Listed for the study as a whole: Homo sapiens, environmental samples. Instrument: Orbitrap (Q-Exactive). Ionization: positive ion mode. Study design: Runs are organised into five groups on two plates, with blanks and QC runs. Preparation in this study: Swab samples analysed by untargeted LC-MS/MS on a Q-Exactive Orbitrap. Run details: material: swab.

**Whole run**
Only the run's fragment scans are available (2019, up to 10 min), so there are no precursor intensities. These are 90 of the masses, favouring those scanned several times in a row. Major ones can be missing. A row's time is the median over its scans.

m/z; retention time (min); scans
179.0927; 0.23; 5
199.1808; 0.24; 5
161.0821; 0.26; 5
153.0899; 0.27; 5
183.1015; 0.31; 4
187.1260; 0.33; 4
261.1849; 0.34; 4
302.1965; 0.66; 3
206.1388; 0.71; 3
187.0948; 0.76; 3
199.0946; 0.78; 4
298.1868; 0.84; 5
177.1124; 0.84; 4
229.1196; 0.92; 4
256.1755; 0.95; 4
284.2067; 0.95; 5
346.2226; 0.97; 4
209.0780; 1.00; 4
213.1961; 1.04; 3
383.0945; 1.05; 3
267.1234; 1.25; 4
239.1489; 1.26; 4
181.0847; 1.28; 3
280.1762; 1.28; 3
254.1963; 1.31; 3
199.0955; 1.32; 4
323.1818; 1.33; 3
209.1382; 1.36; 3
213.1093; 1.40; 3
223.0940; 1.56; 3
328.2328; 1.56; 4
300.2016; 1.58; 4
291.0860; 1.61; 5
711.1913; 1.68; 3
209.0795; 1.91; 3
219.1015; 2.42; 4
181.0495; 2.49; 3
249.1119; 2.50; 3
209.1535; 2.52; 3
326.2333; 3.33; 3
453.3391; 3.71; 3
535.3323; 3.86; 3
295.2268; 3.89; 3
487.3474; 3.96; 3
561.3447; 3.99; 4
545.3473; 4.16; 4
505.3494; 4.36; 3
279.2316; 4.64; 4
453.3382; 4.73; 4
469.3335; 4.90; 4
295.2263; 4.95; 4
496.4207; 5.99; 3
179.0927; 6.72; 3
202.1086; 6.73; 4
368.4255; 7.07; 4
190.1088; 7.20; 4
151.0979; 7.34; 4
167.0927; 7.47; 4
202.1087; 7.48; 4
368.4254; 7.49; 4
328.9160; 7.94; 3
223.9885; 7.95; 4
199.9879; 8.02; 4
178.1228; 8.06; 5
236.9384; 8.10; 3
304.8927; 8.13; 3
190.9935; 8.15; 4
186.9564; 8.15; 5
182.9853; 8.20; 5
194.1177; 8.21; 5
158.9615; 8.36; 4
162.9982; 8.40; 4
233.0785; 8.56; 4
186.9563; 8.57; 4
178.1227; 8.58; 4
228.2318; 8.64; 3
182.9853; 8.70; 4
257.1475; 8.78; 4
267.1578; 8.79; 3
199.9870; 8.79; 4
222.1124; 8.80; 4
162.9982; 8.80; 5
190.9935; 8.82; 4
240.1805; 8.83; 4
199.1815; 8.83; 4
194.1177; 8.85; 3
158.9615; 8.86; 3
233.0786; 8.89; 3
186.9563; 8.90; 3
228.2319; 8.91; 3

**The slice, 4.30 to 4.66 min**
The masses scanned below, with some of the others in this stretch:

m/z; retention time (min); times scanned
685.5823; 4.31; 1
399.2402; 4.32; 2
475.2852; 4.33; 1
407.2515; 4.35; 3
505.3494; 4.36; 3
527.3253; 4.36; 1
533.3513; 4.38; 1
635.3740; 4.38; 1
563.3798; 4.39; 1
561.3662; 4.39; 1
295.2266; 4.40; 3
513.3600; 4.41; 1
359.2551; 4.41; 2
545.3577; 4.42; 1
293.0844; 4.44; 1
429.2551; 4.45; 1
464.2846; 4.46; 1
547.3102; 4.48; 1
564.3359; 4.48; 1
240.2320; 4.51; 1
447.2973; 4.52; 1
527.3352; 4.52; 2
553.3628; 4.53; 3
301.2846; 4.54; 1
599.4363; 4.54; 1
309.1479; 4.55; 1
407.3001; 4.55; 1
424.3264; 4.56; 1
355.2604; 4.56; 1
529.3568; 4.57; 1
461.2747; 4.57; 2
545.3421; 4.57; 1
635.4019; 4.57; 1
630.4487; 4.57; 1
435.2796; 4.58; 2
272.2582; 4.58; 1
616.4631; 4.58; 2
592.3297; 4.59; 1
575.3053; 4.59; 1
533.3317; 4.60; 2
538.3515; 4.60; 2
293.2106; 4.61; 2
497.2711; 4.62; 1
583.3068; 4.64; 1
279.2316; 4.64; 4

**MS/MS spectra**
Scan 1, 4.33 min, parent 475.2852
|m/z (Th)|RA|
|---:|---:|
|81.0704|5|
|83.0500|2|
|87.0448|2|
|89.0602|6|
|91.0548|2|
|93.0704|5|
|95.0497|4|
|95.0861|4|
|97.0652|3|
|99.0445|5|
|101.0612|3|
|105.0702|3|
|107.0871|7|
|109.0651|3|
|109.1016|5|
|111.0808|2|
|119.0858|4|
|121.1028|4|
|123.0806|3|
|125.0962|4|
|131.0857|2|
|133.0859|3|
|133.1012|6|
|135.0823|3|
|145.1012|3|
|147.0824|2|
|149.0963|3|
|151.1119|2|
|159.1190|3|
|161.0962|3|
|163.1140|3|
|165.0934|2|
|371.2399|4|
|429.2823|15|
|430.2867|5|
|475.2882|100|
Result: Low-mass fragments fit 151.1119 C10H15O+, 149.0963 C10H13O+, 145.1012 C11H13+, 131.0857 C10H11+, 125.0962 C8H13O+, 123.0806 C8H11O+, 119.0858 C9H11+, 111.0808 C7H11O+, 109.1016 C8H13+, 109.0651 C7H9O+, 105.0702 C8H9+, 99.0445 C5H7O2+, 97.0652 C6H9O+, 95.0861 C7H11+, 95.0497 C6H7O+, 93.0704 C7H9+, 91.0548 C7H7+, 89.0602 C4H9O2+, 87.0448 C4H7O2+, 83.0500 C5H7O+, 81.0704 C6H9+. Commonly read as 89.0602 (polyethylene glycol unit), though other structures fit.

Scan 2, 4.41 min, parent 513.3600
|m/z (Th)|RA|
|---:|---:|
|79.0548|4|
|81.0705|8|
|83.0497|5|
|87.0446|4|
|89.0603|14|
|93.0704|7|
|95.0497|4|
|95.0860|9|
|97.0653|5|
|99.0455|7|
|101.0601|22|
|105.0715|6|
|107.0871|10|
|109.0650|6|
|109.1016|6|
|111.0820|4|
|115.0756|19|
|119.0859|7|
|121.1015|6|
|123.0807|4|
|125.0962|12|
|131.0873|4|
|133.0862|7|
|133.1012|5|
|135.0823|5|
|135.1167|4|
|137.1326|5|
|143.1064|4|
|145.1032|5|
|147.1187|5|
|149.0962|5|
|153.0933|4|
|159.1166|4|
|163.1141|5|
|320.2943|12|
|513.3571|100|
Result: Low-mass fragments fit 159.1166 C12H15+, 149.0962 C10H13O+, 137.1326 C10H17+, 135.1167 C10H15+, 125.0962 C8H13O+, 123.0807 C8H11O+, 121.1015 C9H13+, 119.0859 C9H11+, 115.0756 C6H11O2+, 109.1016 C8H13+, 109.0650 C7H9O+, 101.0601 C5H9O2+, 97.0653 C6H9O+, 95.0860 C7H11+, 95.0497 C6H7O+, 93.0704 C7H9+, 89.0603 C4H9O2+, 87.0446 C4H7O2+, 83.0497 C5H7O+, 81.0705 C6H9+, 79.0548 C6H7+. Commonly read as 89.0603 (polyethylene glycol unit), though other structures fit.

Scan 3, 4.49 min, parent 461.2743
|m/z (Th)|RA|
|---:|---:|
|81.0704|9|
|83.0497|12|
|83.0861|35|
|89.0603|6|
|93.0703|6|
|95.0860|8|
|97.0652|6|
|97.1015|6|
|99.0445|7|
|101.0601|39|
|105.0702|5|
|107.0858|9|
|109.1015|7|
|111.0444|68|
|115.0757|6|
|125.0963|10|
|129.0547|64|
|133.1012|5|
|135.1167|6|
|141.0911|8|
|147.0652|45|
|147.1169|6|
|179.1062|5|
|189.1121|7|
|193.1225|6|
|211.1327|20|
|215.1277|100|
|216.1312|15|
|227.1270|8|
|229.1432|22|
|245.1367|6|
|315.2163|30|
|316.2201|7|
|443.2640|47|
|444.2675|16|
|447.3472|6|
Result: Ion C23H41O9+, likely [M+H]+ of C23H40O9; structure open. Confidence 0.85.
Assigned peaks: 81.0704 C6H9+; 83.0497 C5H7O+; 83.0861 C6H11+; 89.0603 C4H9O2+; 93.0703 C7H9+; 95.0860 C7H11+; 97.0652 C6H9O+; 97.1015 C7H13+; 99.0445 C5H7O2+; 101.0601 C5H9O2+; 105.0702 C8H9+; 107.0858 C8H11+; 109.1015 C8H13+; 111.0444 C6H7O2+; 115.0757 C6H11O2+; 125.0963 C8H13O+; 129.0547 C6H9O3+; 135.1167 C10H15+; 141.0911 C8H13O2+; 147.0652 C6H11O4+; 147.1169 C11H15+; 179.1062 C11H15O2+; 189.1121 C9H17O4+; 193.1225 C12H17O2+; 211.1327 C12H19O3+; 215.1277 C11H19O4+; 229.1432 C12H21O4+; 315.2163 C17H31O5+; 443.2640 C23H39O8+

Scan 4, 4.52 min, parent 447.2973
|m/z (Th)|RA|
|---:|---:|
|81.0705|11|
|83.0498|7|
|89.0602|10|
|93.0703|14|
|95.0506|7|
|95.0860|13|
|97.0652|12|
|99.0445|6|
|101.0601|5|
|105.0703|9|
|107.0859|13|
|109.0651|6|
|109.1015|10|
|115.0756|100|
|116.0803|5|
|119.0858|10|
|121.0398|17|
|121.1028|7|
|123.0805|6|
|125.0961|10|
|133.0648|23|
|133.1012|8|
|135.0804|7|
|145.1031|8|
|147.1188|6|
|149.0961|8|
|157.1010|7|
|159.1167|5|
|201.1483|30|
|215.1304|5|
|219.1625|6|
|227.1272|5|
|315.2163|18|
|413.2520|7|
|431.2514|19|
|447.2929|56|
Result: Low-mass fragments fit 157.1010 C12H13+, 149.0961 C10H13O+, 135.0804 C9H11O+, 125.0961 C8H13O+, 123.0805 C8H11O+, 119.0858 C9H11+, 115.0756 C6H11O2+, 109.1015 C8H13+, 109.0651 C7H9O+, 107.0859 C8H11+, 105.0703 C8H9+, 101.0601 C5H9O2+, 99.0445 C5H7O2+, 97.0652 C6H9O+, 95.0860 C7H11+, 93.0703 C7H9+, 89.0602 C4H9O2+, 83.0498 C5H7O+, 81.0705 C6H9+. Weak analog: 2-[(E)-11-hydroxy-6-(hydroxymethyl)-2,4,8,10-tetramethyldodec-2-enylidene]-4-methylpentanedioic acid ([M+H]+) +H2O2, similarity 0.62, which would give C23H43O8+.

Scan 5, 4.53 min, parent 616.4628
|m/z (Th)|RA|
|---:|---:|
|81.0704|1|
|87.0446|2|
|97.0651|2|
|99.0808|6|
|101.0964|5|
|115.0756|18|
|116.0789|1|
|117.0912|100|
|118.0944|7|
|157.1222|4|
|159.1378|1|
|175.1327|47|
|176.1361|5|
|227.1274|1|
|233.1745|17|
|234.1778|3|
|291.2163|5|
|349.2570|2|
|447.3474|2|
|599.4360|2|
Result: [M+NH4]+ of C30H62O11: PPG (10), CC(O)COC(C)COC(C)COC(C)COC(C)COC(C)COC(C)COC(C)COC(C)COC(C)CO, or an isomer much like it. Confidence 0.95.
Assigned peaks: 99.0808 C6H11O+; 101.0964 C6H13O+; 115.0756 C6H11O2+; 117.0912 C6H13O2+; 175.1327 C9H19O3+; 233.1745 C12H25O4+; 291.2163 C15H31O5+
Chance of each structure for C30H62O11 [M+NH4]+: PPG (10), CC(O)COC(C)COC(C)COC(C)COC(C)COC(C)COC(C)COC(C)COC(C)COC(C)CO (0.48); CC(O)COC(C)COC(C)COC(C)COC(C)COCC(C)OCC(C)OCC(C)OCC(C)OCC(C)O (0.10); none of these (0.42)

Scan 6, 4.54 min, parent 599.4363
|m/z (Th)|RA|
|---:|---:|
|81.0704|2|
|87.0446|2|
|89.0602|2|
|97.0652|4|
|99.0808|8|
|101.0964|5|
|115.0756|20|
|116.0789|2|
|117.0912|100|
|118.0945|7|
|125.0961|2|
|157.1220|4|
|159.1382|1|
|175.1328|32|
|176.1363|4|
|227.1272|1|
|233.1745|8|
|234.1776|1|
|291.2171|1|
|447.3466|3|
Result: Appears at about the same time as scan 5, and the two masses fit one molecule, C30H62O11, as [M+NH4]+ there and [M+H]+ here. [M+H]+ of C30H62O11; best candidate, uncertain: PPG (10), CC(O)COC(C)COC(C)COC(C)COC(C)COC(C)COC(C)COC(C)COC(C)COC(C)CO. Confidence 0.51. Class: Organooxygen compounds.
Assigned peaks: 99.0808 C6H11O+; 101.0964 C6H13O+; 115.0756 C6H11O2+; 117.0912 C6H13O2+; 175.1328 C9H19O3+; 233.1745 C12H25O4+
Chance of each structure for C30H62O11 [M+H]+: PPG (10), CC(O)COC(C)COC(C)COC(C)COC(C)COC(C)COC(C)COC(C)COC(C)COC(C)CO (0.51); CC(O)COC(C)COC(C)COC(C)COC(C)COCC(C)OCC(C)OCC(C)OCC(C)OCC(C)O (0.09); none of these (0.40)

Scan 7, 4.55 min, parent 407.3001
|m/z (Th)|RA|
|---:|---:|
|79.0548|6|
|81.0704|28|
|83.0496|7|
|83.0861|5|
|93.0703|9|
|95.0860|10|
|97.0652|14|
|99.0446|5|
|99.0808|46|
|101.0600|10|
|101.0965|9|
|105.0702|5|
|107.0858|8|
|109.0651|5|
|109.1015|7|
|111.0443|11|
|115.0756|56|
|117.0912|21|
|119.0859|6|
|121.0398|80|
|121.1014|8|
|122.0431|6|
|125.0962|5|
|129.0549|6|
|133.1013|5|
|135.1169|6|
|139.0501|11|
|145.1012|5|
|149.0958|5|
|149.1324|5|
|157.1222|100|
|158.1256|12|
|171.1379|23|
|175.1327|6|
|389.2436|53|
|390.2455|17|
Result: Ion formula probably C21H43O7+. Another ion of the same compound would help confirm this. Confidence 0.58.
Assigned peaks: 79.0548 C6H7+; 81.0704 C6H9+; 83.0496 C5H7O+; 83.0861 C6H11+; 93.0703 C7H9+; 95.0860 C7H11+; 97.0652 C6H9O+; 99.0446 C5H7O2+; 99.0808 C6H11O+; 101.0600 C5H9O2+; 101.0965 C6H13O+; 105.0702 C8H9+; 107.0858 C8H11+; 109.0651 C7H9O+; 109.1015 C8H13+; 111.0443 C6H7O2+; 115.0756 C6H11O2+; 117.0912 C6H13O2+; 119.0859 C9H11+; 121.1014 C9H13+; 125.0962 C8H13O+; 129.0549 C6H9O3+; 135.1169 C10H15+; 145.1012 C11H13+; 149.0958 C10H13O+; 149.1324 C11H17+; 157.1222 C9H17O2+; 171.1379 C10H19O2+; 175.1327 C9H19O3+

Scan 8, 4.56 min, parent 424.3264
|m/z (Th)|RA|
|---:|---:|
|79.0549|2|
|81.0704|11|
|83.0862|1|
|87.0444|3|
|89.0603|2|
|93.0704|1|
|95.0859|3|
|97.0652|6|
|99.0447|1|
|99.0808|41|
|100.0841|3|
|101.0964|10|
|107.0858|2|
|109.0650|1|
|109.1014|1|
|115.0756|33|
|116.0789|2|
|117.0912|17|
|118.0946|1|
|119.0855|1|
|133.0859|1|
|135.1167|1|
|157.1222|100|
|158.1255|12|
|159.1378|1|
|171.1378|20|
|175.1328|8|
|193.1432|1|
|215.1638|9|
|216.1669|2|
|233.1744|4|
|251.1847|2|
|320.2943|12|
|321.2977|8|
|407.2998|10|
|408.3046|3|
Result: Ion C21H46NO7+, likely [M+NH4]+ of C21H42O7; structure open. Confidence 0.92.
Assigned peaks: 81.0704 C6H9+; 97.0652 C6H9O+; 99.0808 C6H11O+; 101.0964 C6H13O+; 115.0756 C6H11O2+; 117.0912 C6H13O2+; 157.1222 C9H17O2+; 171.1378 C10H19O2+; 175.1328 C9H19O3+; 215.1638 C12H23O3+; 407.2998 C21H43O7+
Chance of each structure for C21H42O7 [M+NH4]+: C=CCOCC(C)OCC(C)OCC(C)OCC(C)OCC(C)OCC(C)O (0.17); C=CCOCCCOCCCOCCCOCCCOCCCOCCCO (in silico) (0.04); none of these (0.79)

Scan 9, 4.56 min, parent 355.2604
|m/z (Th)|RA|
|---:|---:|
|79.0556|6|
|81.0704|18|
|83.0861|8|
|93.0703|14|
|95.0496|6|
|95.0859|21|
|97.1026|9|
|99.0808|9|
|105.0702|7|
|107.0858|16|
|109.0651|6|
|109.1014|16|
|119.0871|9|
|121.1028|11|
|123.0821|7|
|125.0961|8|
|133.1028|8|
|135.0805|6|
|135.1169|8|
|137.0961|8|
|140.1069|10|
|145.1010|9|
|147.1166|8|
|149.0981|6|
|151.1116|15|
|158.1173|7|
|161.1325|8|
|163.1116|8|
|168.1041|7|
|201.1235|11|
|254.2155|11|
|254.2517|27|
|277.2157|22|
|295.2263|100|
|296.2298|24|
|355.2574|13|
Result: Low-mass fragments fit 161.1325 C12H17+, 147.1166 C11H15+, 145.1010 C11H13+, 137.0961 C9H13O+, 135.1169 C10H15+, 135.0805 C9H11O+, 125.0961 C8H13O+, 109.1014 C8H13+, 109.0651 C7H9O+, 107.0858 C8H11+, 105.0702 C8H9+, 99.0808 C6H11O+, 95.0859 C7H11+, 95.0496 C6H7O+, 93.0703 C7H9+, 83.0861 C6H11+, 81.0704 C6H9+.

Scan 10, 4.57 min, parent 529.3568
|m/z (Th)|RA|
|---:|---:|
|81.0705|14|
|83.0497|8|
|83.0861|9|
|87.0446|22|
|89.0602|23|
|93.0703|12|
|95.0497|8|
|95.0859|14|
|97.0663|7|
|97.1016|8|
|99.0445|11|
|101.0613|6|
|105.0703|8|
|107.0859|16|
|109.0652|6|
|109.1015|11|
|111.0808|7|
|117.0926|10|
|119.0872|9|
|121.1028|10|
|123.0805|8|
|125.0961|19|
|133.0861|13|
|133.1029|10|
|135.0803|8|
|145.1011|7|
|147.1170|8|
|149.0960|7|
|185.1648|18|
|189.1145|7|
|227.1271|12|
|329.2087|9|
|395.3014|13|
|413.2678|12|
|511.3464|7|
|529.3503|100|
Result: Mass differences fit H2O to 511.3464. Low-mass fragments fit 147.1170 C11H15+, 145.1011 C11H13+, 125.0961 C8H13O+, 123.0805 C8H11O+, 111.0808 C7H11O+, 109.1015 C8H13+, 109.0652 C7H9O+, 107.0859 C8H11+, 105.0703 C8H9+, 99.0445 C5H7O2+, 97.1016 C7H13+, 95.0859 C7H11+, 95.0497 C6H7O+, 93.0703 C7H9+, 89.0602 C4H9O2+, 87.0446 C4H7O2+, 83.0861 C6H11+, 83.0497 C5H7O+, 81.0705 C6H9+. Commonly read as 89.0602 (polyethylene glycol unit), though other structures fit.

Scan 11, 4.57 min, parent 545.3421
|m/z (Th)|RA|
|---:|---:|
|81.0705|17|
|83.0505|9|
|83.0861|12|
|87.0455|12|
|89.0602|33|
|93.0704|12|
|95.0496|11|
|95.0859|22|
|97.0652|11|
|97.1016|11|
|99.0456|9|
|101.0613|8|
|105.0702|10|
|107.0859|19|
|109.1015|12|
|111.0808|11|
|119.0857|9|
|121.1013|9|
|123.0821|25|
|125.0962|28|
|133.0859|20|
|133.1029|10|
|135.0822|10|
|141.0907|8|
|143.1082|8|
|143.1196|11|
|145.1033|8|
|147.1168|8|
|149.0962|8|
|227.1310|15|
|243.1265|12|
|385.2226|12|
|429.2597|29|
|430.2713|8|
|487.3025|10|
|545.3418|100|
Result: Low-mass fragments fit 149.0962 C10H13O+, 147.1168 C11H15+, 125.0962 C8H13O+, 121.1013 C9H13+, 119.0857 C9H11+, 111.0808 C7H11O+, 109.1015 C8H13+, 107.0859 C8H11+, 105.0702 C8H9+, 97.1016 C7H13+, 97.0652 C6H9O+, 95.0859 C7H11+, 95.0496 C6H7O+, 93.0704 C7H9+, 89.0602 C4H9O2+, 83.0861 C6H11+, 81.0705 C6H9+. Commonly read as 89.0602 (polyethylene glycol unit), though other structures fit. Ranked ion formulas (unconfirmed): C27H49N2O9+, score 0.14.

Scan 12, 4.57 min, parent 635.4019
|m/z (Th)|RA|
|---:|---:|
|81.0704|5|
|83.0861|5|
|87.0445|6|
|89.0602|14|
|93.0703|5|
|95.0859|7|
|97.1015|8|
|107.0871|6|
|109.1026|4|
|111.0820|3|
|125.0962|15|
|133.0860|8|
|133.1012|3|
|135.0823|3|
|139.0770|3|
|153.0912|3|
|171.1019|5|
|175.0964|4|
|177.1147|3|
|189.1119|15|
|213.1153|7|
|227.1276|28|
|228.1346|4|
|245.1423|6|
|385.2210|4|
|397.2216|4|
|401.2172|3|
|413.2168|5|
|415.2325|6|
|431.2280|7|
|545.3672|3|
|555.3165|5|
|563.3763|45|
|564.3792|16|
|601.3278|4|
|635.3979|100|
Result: Low-mass fragments fit 171.1019 C9H15O3+, 125.0962 C8H13O+, 97.1015 C7H13+, 95.0859 C7H11+, 93.0703 C7H9+, 89.0602 C4H9O2+, 87.0445 C4H7O2+, 83.0861 C6H11+, 81.0704 C6H9+. Commonly read as 89.0602 (polyethylene glycol unit), though other structures fit.

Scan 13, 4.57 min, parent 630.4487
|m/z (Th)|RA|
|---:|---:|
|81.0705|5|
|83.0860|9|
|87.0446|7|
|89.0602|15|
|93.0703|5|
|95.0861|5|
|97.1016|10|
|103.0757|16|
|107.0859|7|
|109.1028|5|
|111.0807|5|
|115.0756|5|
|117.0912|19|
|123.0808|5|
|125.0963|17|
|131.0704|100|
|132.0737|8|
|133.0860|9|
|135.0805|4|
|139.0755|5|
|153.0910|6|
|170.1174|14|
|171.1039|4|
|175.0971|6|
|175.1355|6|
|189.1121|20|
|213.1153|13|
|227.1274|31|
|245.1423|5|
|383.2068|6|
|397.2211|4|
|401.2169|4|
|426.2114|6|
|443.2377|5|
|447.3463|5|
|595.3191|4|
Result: Ranked ion formulas (unconfirmed): C34H65NO7P+, score 0.57. If right, neutral C34H64NO7P, [M+H]+. Under C34H65NO7P+: peaks explained: 447.3463 C28H47O4+, 227.1274 C12H19O4+, 189.1121 C9H17O4+, 175.0971 C8H15O4+, 170.1174 C9H16NO2+, 153.0910 C9H13O2+, 139.0755 C8H11O2+, 135.0805 C9H11O+, 131.0704 C6H11O3+, 125.0963 C8H13O+, 123.0808 C8H11O+, 117.0912 C6H13O2+, 115.0756 C6H11O2+, 111.0807 C7H11O+, 107.0859 C8H11+, 103.0757 C5H11O2+, 97.1016 C7H13+, 95.0861 C7H11+, 93.0703 C7H9+, 87.0446 C4H7O2+, 83.0860 C6H11+, 81.0705 C6H9+.

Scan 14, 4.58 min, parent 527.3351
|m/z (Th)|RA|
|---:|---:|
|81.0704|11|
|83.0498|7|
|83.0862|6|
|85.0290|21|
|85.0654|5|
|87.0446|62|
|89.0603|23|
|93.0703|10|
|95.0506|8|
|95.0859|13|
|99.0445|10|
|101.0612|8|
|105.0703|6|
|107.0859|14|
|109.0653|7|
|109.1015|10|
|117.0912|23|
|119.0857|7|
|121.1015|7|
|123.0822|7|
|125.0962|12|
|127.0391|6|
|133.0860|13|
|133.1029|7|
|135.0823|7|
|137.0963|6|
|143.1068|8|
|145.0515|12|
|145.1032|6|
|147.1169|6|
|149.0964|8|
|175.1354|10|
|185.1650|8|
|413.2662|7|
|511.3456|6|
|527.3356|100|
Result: Ion C30H48NaO6+, likely [M+Na]+ of C30H48O6; structure open. A better scan would help confirm this. Confidence 0.87.
Assigned peaks: 81.0704 C6H9+; 83.0498 C5H7O+; 83.0862 C6H11+; 85.0290 C4H5O2+; 85.0654 C5H9O+; 87.0446 C4H7O2+; 93.0703 C7H9+; 95.0859 C7H11+; 99.0445 C5H7O2+; 105.0703 C8H9+; 107.0859 C8H11+; 109.0653 C7H9O+; 109.1015 C8H13+; 117.0912 C6H13O2+; 119.0857 C9H11+; 121.1015 C9H13+; 125.0962 C8H13O+; 127.0391 C6H7O3+; 137.0963 C9H13O+; 143.1068 C8H15O2+; 147.1169 C11H15+; 149.0964 C10H13O+; 413.2662 C24H38NaO4+; 527.3356 precursor

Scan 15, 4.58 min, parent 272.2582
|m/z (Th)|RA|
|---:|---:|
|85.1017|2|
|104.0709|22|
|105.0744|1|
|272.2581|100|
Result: Likely 2-(Dodecyldimethylammonio)acetate, CCCCCCCCCCCC[N+](C)(C)CC(=O)[O-] or a close isomer (C16H33NO2, [M+H]+). Confidence 0.79. Class: Carboxylic acids and derivatives.
Assigned peaks: 85.1017 C6H13+; 104.0709 C4H10NO2+; 272.2581 precursor

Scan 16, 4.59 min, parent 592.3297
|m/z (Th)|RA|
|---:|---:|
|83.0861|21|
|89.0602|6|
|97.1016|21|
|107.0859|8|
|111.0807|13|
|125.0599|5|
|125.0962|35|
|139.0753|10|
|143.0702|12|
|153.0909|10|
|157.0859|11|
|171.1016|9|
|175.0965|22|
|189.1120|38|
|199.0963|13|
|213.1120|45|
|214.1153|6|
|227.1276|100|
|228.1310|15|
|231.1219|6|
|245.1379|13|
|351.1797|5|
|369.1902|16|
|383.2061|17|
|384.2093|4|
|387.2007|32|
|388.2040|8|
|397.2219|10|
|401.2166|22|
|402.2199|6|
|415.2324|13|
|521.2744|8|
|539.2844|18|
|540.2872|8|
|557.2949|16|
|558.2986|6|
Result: Ion formula probably C28H50NO12+.
Assigned peaks: 83.0861 C6H11+; 89.0602 C4H9O2+; 97.1016 C7H13+; 107.0859 C8H11+; 111.0807 C7H11O+; 125.0599 C7H9O2+; 125.0962 C8H13O+; 139.0753 C8H11O2+; 143.0702 C7H11O3+; 153.0909 C9H13O2+; 157.0859 C8H13O3+; 171.1016 C9H15O3+; 175.0965 C8H15O4+; 189.1120 C9H17O4+; 199.0963 C10H15O4+; 213.1120 C11H17O4+; 227.1276 C12H19O4+; 245.1379 C12H21O5+; 369.1902 C19H29O7+; 383.2061 C20H31O7+; 387.2007 C19H31O8+; 397.2219 C21H33O7+; 401.2166 C20H33O8+; 415.2324 C21H35O8+; 521.2744 C28H41O9+; 539.2844 C28H43O10+; 557.2949 C28H45O11+

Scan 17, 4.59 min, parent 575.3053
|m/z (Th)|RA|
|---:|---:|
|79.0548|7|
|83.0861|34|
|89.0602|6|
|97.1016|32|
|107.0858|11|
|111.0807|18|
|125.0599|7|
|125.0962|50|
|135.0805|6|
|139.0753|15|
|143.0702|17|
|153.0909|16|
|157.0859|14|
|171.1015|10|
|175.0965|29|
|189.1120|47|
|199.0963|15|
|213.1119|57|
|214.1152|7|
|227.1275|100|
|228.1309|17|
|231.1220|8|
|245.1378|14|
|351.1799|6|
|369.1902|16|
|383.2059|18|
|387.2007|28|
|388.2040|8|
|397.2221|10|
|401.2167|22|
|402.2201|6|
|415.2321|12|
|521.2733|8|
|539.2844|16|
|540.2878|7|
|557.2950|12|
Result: The ion is C28H47O12+. Confidence 1.00. Class: Glycerolipids.
Assigned peaks: 79.0548 C6H7+; 83.0861 C6H11+; 89.0602 C4H9O2+; 97.1016 C7H13+; 107.0858 C8H11+; 111.0807 C7H11O+; 125.0599 C7H9O2+; 125.0962 C8H13O+; 135.0805 C9H11O+; 139.0753 C8H11O2+; 143.0702 C7H11O3+; 153.0909 C9H13O2+; 157.0859 C8H13O3+; 171.1015 C9H15O3+; 175.0965 C8H15O4+; 189.1120 C9H17O4+; 199.0963 C10H15O4+; 213.1119 C11H17O4+; 227.1275 C12H19O4+; 351.1799 C19H27O6+; 369.1902 C19H29O7+; 383.2059 C20H31O7+; 387.2007 C19H31O8+; 397.2221 C21H33O7+; 401.2167 C20H33O8+; 415.2321 C21H35O8+; 539.2844 C28H43O10+; 557.2950 C28H45O11+

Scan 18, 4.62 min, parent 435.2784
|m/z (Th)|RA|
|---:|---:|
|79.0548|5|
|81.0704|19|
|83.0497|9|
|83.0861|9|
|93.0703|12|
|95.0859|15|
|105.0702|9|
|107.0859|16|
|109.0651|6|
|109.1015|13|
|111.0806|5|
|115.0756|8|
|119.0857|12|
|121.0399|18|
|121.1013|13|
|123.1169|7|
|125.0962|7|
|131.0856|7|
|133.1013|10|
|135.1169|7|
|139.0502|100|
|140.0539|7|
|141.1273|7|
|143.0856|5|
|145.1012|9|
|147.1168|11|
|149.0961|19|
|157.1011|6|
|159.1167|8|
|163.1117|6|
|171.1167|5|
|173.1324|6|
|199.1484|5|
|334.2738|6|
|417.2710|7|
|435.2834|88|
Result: Ranked ion formulas (unconfirmed): C23H39N4O2S+, score 0.56. If right, neutral C23H38N4O2S, [M+H]+. Under C23H39N4O2S+: assigned product ions: 334.2738 C21H36NO2+, 199.1484 C15H19+, 173.1324 C13H17+, 171.1167 C13H15+, 163.1117 C11H15O+, 159.1167 C12H15+, 157.1011 C12H13+, 149.0961 C10H13O+, 147.1168 C11H15+, 145.1012 C11H13+, 143.0856 C11H11+, 141.1273 C9H17O+, 139.0502 C6H7N2O2+, 135.1169 C10H15+, 131.0856 C10H11+, 125.0962 C8H13O+, 123.1169 C9H15+, 121.1013 C9H13+, 121.0399 C6H5N2O+, 119.0857 C9H11+, 115.0756 C6H11O2+, 111.0806 C7H11O+, 109.1015 C8H13+, 109.0651 C7H9O+, 107.0859 C8H11+, 105.0702 C8H9+, 95.0859 C7H11+, 93.0703 C7H9+, 83.0861 C6H11+, 83.0497 C5H7O+, 81.0704 C6H9+, 79.0548 C6H7+.

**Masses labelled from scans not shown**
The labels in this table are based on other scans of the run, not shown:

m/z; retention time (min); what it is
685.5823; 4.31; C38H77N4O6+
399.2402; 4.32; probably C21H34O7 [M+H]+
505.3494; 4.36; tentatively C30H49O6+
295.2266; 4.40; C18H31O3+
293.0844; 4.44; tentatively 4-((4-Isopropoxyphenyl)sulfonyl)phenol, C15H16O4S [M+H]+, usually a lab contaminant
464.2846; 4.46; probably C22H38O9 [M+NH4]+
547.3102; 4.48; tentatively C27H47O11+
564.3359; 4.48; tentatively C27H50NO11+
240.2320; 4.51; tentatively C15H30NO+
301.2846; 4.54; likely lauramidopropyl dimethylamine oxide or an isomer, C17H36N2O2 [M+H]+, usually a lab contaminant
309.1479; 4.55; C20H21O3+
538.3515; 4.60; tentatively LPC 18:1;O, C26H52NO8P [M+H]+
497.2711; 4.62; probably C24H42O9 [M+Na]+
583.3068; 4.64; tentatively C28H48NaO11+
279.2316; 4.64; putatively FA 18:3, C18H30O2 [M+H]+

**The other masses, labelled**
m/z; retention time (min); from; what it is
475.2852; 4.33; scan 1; unknown
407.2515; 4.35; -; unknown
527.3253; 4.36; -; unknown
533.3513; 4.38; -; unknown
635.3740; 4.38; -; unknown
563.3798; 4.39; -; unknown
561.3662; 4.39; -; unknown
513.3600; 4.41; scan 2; unknown
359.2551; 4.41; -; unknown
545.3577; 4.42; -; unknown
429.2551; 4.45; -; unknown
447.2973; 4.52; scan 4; unknown
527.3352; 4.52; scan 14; probably C30H48O6 [M+Na]+
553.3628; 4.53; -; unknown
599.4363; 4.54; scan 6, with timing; probably [M+H]+ of the molecule that gives 616.4631 (PPG (10) or an isomer), usually a lab contaminant
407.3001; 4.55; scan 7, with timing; probably [M+H]+ of the molecule that gives 424.3264 (C21H42O7)
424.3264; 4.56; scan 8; probably C21H42O7 [M+NH4]+
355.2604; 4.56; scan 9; unknown
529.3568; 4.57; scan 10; unknown
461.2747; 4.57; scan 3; probably C23H40O9 [M+H]+
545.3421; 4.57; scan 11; unknown
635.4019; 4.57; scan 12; unknown
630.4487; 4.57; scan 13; unknown
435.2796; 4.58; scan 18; unknown
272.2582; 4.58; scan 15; likely 2-(Dodecyldimethylammonio)acetate or an isomer, C16H33NO2 [M+H]+, usually a lab contaminant
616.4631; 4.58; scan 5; PPG (10) or an isomer, C30H62O11 [M+NH4]+, usually a lab contaminant
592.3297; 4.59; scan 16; tentatively C28H50NO12+
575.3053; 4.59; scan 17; C28H47O12+
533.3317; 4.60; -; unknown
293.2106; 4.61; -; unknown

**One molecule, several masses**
- At 4.56 min, 2 masses probably come from one molecule, C21H42O7: 424.3264 [M+NH4]+ and 407.3001 [M+H]+.
- At 4.58 min, 2 masses probably come from one molecule, PPG (10) or an isomer (C30H62O11), usually a lab contaminant: 616.4631 [M+NH4]+ and 599.4363 [M+H]+.